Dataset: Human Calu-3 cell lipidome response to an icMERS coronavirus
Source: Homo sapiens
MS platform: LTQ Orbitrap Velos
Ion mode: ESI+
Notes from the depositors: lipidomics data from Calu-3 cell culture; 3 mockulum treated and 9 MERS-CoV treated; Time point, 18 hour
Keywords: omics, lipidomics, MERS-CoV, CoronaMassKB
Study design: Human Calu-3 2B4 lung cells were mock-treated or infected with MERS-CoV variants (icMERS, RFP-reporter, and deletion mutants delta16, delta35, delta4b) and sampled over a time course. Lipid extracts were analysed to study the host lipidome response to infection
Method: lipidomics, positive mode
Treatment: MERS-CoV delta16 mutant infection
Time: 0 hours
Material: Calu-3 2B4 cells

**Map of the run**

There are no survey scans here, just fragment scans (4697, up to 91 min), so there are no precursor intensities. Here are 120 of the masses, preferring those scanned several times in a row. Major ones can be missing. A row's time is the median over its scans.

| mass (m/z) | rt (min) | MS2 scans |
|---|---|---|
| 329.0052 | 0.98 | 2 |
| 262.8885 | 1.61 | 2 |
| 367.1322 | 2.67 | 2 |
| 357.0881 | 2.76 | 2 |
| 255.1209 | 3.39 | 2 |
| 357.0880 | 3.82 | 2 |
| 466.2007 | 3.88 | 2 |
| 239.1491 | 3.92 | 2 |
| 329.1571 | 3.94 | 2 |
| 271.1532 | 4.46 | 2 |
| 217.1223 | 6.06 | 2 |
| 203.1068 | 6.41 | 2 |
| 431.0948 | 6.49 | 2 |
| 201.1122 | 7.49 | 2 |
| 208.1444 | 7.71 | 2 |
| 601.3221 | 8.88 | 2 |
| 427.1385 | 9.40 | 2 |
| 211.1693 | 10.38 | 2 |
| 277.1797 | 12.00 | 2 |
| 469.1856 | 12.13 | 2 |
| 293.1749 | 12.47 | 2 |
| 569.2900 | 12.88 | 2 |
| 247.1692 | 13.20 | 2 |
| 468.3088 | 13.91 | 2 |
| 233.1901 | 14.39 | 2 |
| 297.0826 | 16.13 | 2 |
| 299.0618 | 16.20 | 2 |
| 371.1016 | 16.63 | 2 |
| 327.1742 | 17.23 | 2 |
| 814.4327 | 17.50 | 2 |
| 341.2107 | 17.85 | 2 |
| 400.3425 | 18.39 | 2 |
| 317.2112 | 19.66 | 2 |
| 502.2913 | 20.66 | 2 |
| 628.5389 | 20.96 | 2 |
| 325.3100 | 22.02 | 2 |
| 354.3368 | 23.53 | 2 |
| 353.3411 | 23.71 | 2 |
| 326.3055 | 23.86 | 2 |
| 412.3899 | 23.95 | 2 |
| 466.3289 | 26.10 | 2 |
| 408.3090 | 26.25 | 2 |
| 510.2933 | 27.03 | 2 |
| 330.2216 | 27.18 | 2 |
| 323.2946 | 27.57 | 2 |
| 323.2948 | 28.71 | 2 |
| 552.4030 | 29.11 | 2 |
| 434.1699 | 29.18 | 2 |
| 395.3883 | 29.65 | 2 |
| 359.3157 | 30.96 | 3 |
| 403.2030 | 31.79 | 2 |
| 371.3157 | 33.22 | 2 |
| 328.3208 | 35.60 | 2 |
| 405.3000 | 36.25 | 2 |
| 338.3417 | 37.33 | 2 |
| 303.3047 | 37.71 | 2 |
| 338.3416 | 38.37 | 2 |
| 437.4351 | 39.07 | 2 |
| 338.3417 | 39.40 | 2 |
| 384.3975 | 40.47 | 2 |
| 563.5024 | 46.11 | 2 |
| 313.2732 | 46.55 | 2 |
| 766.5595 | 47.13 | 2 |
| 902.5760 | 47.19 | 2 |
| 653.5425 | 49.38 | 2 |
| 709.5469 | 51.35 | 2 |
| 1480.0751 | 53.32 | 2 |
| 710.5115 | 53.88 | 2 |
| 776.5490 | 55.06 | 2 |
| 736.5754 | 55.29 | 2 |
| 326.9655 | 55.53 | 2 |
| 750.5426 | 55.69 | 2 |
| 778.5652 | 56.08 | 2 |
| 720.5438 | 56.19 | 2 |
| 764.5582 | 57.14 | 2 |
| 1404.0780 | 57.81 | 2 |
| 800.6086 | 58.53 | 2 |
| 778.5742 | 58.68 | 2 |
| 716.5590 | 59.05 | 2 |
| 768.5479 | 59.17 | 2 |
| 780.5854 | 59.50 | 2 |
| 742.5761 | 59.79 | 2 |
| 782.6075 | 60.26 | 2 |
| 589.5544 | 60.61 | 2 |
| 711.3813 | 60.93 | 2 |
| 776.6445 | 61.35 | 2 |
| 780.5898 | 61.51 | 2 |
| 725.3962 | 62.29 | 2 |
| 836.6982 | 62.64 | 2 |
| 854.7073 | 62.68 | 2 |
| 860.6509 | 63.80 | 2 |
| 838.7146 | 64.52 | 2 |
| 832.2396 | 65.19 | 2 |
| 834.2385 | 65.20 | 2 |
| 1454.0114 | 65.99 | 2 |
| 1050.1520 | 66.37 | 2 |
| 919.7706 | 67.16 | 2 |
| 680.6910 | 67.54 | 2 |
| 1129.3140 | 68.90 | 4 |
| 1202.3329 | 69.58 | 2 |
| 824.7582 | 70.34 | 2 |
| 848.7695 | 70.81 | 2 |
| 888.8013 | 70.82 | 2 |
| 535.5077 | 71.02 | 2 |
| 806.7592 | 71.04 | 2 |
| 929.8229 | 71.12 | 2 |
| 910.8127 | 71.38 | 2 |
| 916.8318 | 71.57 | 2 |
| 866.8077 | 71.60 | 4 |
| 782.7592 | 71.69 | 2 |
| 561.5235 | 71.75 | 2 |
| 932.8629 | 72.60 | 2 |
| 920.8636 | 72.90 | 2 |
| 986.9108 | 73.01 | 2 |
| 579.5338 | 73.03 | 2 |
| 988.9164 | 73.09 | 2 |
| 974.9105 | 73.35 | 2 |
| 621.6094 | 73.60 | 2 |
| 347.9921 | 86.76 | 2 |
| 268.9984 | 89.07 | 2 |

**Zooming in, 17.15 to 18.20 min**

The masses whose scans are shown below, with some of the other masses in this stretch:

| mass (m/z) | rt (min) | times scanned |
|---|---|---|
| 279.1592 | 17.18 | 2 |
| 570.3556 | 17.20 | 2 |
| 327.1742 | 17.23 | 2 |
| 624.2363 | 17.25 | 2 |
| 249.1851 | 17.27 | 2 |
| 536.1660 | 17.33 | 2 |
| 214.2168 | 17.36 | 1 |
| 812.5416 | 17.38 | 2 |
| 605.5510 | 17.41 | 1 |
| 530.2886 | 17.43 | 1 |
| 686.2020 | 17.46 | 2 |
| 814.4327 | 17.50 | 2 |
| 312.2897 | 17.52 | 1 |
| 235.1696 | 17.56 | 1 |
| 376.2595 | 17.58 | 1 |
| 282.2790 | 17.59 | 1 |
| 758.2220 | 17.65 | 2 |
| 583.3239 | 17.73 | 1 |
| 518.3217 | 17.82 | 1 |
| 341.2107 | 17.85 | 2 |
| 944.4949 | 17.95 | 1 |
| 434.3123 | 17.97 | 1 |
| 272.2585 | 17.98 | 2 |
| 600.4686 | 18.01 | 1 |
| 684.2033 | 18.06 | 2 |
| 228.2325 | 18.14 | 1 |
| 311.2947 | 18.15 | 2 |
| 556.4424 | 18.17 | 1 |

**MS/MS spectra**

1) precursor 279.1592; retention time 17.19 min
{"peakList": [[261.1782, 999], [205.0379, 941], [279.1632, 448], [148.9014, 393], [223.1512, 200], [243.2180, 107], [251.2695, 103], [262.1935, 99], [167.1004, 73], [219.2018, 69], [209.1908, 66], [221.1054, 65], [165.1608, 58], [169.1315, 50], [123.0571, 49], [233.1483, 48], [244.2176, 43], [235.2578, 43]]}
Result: Ion formula C16H23O4+; adduct and structure open. A better scan would help confirm this. Much of the strong signal is not assigned to this ion.

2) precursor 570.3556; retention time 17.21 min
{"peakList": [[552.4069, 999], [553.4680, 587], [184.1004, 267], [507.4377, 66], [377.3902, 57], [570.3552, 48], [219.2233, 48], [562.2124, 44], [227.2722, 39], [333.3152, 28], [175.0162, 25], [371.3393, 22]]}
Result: Ion formula C30H53NO7P+; adduct and structure open. A better scan would help confirm this. Much of the strong signal is not assigned to this ion.

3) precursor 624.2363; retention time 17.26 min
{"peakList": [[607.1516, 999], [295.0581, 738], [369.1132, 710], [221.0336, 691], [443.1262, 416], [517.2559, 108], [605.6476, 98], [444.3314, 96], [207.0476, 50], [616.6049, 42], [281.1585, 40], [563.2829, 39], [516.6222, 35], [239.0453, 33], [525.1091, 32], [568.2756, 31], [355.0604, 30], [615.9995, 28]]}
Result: Reads as siloxane background ion. A better scan would help confirm this.

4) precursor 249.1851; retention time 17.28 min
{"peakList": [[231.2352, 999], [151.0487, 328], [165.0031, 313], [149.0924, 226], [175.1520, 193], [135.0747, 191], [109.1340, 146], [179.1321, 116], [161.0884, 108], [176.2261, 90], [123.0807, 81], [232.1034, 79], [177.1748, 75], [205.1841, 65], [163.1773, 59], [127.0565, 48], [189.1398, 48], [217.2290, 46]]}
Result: Ion formula C16H25O2+; adduct and structure open. A better scan would help confirm this. Much of the strong signal is not assigned to this ion.

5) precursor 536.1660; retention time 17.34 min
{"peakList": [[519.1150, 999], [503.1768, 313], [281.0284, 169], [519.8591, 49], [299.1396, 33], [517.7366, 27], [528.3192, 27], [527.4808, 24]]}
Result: Reads as siloxane background ion. A better scan would help confirm this.

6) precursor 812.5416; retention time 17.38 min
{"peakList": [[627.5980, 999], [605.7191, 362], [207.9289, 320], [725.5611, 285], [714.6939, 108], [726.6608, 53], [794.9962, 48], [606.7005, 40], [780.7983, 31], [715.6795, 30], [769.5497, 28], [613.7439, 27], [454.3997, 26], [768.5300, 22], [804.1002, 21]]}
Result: Ion formula probably C44H79NO10P+. A better scan would help confirm this.

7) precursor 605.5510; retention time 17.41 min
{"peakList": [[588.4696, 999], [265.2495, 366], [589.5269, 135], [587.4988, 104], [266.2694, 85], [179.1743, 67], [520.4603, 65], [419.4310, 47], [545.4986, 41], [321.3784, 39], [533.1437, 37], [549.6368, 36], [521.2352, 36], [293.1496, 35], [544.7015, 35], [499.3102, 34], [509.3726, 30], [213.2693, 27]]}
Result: Ion formula C39H73O4+; adduct and structure open. A better scan would help confirm this. Much of the strong signal is not assigned to this ion.

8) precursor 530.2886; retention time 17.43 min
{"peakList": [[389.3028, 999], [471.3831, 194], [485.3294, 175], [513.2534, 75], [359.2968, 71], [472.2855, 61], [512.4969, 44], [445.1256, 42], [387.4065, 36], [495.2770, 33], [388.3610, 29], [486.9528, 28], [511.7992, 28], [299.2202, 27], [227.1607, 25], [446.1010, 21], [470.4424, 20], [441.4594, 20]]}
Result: Ion formula C26H45NO8P+; adduct and structure open. A better scan would help confirm this.

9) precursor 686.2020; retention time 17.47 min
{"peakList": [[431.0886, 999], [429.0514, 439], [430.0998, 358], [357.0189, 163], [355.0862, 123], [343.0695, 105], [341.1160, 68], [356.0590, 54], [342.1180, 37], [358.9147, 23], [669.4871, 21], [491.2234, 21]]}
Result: Reads as siloxane background ion. A better scan would help confirm this.

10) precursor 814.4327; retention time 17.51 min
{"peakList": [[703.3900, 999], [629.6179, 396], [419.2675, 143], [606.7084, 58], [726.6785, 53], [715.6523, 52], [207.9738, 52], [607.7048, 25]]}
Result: Ion formula C51H60NO8+; adduct and structure open. Likely class: Benzene and substituted derivatives. A better scan would help confirm this.
Peak formulas, by exact mass:
- 419.2675: C24H37NO5+•
- 703.3900: C45H53NO6+•

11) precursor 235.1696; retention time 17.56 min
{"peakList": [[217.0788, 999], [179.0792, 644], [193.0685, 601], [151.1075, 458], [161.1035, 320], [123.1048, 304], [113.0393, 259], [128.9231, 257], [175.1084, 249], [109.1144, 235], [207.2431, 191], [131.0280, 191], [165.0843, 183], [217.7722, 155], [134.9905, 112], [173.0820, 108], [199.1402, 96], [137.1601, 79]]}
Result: Ion formula probably C15H23O2+. A better scan would help confirm this. Much of the strong signal is not assigned to this ion.

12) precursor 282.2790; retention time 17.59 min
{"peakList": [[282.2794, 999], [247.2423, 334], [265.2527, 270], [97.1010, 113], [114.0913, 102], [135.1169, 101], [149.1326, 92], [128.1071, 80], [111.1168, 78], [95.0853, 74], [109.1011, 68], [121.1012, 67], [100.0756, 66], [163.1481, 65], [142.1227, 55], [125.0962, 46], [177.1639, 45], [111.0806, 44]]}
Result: A weak lead: FA 18:1 amide, C18H35NO, [M+H]+.
Peak formulas, by exact mass:
- 95.0853: C7H11+ loss of C11H25NO
- 97.1010: C7H13+ loss of C11H23NO
- 100.0756: C5H10NO+ loss of C13H26
- 109.1011: C8H13+ loss of C10H23NO
- 111.0806: C7H11O+ loss of C11H25N
- 111.1168: C8H15+ loss of C10H21NO
- 114.0913: C6H12NO+ loss of C12H24
- 121.1012: C9H13+
- 125.0962: C8H13O+ loss of C10H23N
- 128.1071: C7H14NO+ loss of C11H22
- 135.1169: C10H15+
- 142.1227: C8H16NO+ loss of C10H20
- 149.1326: C11H17+
- 247.2423: C18H31+ loss of H2O + NH3
- 265.2527: C18H33O+ loss of NH3
- 282.2794: precursor

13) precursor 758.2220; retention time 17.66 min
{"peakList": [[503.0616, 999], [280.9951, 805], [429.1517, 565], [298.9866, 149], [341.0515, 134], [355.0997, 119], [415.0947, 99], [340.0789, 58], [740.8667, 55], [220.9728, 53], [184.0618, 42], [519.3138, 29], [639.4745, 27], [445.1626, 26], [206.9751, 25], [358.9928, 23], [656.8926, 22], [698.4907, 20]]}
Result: Reads as siloxane background ion. A better scan would help confirm this.

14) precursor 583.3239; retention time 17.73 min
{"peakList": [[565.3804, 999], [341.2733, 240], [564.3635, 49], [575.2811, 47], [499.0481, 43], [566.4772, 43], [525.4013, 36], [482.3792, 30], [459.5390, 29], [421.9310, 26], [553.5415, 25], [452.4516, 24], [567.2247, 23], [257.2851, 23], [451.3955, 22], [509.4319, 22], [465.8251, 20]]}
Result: Ion formula probably C32H48NaO8+. Much of the strong signal is not assigned to this ion.

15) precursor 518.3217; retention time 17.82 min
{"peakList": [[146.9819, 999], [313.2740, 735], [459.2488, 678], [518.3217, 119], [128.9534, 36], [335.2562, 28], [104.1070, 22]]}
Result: A weak lead: LPC 16:0, C24H50NO7P, [M+Na]+.
Peak formulas, by exact mass:
- 146.9819: C2H5NaO4P+
- 313.2740: C19H37O3+
- 459.2488: C21H41NaO7P+ loss of C3H9N
- 518.3217: precursor

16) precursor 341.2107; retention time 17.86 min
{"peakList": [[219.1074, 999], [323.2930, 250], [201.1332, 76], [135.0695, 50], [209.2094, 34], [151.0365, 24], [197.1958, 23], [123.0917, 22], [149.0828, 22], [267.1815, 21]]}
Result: Ion formula probably C22H29O3+. Much of the strong signal is not assigned to this ion.

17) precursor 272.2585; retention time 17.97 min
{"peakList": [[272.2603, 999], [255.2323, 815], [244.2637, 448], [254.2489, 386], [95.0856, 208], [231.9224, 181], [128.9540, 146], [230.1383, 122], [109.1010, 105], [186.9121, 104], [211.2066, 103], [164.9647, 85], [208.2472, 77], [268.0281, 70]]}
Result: A weak lead: NAE 14:0, C16H33NO2, [M+H]+.
Peak formulas, by exact mass:
- 95.0856: C7H11+
- 109.1010: C8H13+
- 211.2066: C14H27O+ loss of C2H7NO
- 244.2637: C15H34NO+ loss of CO
- 254.2489: C16H32NO+ loss of H2O
- 255.2323: C16H31O2+ loss of NH3
- 272.2603: precursor

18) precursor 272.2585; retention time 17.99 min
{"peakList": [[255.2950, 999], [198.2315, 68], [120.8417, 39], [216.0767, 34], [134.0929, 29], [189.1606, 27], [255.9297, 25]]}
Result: Ion formula C16H34NO2+; adduct and structure open. Much of the strong signal is not assigned to this ion.

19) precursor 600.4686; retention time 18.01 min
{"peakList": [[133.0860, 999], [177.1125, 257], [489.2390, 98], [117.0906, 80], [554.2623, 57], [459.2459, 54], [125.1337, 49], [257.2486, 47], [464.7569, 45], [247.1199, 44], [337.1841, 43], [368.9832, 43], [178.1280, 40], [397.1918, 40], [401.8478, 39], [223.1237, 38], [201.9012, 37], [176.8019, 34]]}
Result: [M+NH4]+ of C30H62O10; probably Polidocanol, CCCCCCCCCCCCOCCOCCOCCOCCOCCOCCOCCOCCOCCO or a near isomer. Likely class: Organooxygen compounds. A better scan would help confirm this.
Peak formulas, by exact mass:
- 117.0906: C6H13O2+
- 133.0860: C6H13O3+
- 177.1125: C8H17O4+
- 257.2486: C16H33O2+

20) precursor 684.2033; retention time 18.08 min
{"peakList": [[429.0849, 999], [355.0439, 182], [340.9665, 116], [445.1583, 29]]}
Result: Reads as siloxane background ion. A better scan would help confirm this.

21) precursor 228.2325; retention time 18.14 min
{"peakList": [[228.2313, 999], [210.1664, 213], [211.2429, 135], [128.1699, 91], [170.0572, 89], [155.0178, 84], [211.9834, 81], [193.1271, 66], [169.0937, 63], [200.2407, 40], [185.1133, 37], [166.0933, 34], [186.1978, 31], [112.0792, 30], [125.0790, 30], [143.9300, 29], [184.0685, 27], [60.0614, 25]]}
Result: Ion formula probably C14H30NO+. A better scan would help confirm this.

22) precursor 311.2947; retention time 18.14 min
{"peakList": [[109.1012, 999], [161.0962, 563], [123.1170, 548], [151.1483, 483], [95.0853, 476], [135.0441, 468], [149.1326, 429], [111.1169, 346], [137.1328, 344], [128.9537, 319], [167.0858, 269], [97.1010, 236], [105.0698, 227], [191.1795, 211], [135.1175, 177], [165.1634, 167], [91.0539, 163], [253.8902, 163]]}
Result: Ion C20H39O2+, likely [M+H]+ of C20H38O2; structure open.
Peak formulas, by exact mass:
- 91.0539: C7H7+
- 95.0853: C7H11+
- 97.1010: C7H13+
- 105.0698: C8H9+
- 109.1012: C8H13+
- 111.1169: C8H15+
- 123.1170: C9H15+ loss of C11H24O2
- 135.1175: C10H15+
- 137.1328: C10H17+ loss of C10H22O2
- 149.1326: C11H17+
- 151.1483: C11H19+ loss of C9H20O2
- 165.1634: C12H21+ loss of C8H18O2

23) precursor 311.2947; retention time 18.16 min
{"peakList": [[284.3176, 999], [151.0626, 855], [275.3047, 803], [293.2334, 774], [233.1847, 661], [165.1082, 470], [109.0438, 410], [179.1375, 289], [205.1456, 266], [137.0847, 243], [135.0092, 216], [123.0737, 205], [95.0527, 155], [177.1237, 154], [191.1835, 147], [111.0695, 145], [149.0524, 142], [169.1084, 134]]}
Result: Ion formula C20H39O2+; adduct and structure open. A better scan would help confirm this. Much of the strong signal is not assigned to this ion.

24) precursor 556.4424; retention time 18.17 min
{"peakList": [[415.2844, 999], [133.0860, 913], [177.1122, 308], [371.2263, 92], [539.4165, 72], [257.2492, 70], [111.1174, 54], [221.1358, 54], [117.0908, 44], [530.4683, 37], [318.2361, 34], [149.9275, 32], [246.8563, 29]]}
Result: Ion formula C28H62NO9+; adduct and structure open. Likely class: Organooxygen compounds.
Peak formulas, by exact mass:
- 111.1174: C8H15+
- 117.0908: C6H13O2+
- 133.0860: C6H13O3+
- 177.1122: C8H17O4+
- 371.2263: C16H35O9+ loss of C12H27N
- 539.4165: C28H59O9+ loss of NH3

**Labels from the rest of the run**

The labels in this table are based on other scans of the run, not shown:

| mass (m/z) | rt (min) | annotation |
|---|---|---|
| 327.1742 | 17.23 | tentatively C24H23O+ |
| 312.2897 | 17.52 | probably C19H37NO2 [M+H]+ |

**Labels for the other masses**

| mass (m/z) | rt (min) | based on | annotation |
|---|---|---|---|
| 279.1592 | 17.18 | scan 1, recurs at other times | probably C16H23O4+ (the spectrum may be mixed) (perhaps background, or a peak's tail) |
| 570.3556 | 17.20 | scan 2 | probably C30H53NO7P+ (the spectrum may be mixed) |
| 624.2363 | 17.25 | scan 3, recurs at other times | probably a siloxane background ion (perhaps background, or a peak's tail) |
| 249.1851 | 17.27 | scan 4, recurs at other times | probably C16H25O2+ (the spectrum may be mixed) (perhaps background, or a peak's tail) |
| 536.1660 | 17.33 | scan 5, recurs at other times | probably a siloxane background ion (perhaps background, or a peak's tail) |
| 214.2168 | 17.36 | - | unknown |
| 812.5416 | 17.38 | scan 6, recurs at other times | tentatively C44H79NO10P+ (perhaps background, or a peak's tail) |
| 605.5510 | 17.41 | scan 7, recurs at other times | probably C39H73O4+ (the spectrum may be mixed) (perhaps background, or a peak's tail) |
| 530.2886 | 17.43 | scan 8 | probably C26H45NO8P+ |
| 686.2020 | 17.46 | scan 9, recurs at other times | probably a siloxane background ion (perhaps background, or a peak's tail) |
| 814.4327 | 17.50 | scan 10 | probably C51H60NO8+ |
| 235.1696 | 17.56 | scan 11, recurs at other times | tentatively C15H23O2+ (the spectrum may be mixed) (perhaps background, or a peak's tail) |
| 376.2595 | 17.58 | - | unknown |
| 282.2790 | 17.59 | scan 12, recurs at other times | tentatively FA 18:1 amide, C18H35NO [M+H]+, usually a lab contaminant (perhaps background, or a peak's tail) |
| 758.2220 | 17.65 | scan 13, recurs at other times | probably a siloxane background ion (perhaps background, or a peak's tail) |
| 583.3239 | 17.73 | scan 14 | tentatively C32H48NaO8+ (the spectrum may be mixed) |
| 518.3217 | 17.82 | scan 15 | tentatively LPC 16:0, C24H50NO7P [M+Na]+ |
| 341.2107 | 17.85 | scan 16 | tentatively C22H29O3+ (the spectrum may be mixed) |
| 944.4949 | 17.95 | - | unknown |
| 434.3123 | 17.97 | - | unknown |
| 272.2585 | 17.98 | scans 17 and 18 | tentatively NAE 14:0, C16H33NO2 [M+H]+ |
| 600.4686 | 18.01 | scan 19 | likely Polidocanol or an isomer, C30H62O10 [M+NH4]+, usually a lab contaminant |
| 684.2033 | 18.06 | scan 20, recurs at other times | probably a siloxane background ion (perhaps background, or a peak's tail) |
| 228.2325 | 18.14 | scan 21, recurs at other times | tentatively C14H30NO+ (perhaps background, or a peak's tail) |
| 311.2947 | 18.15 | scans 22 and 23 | probably C20H38O2 [M+H]+ |
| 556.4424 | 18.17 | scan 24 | C28H62NO9+ |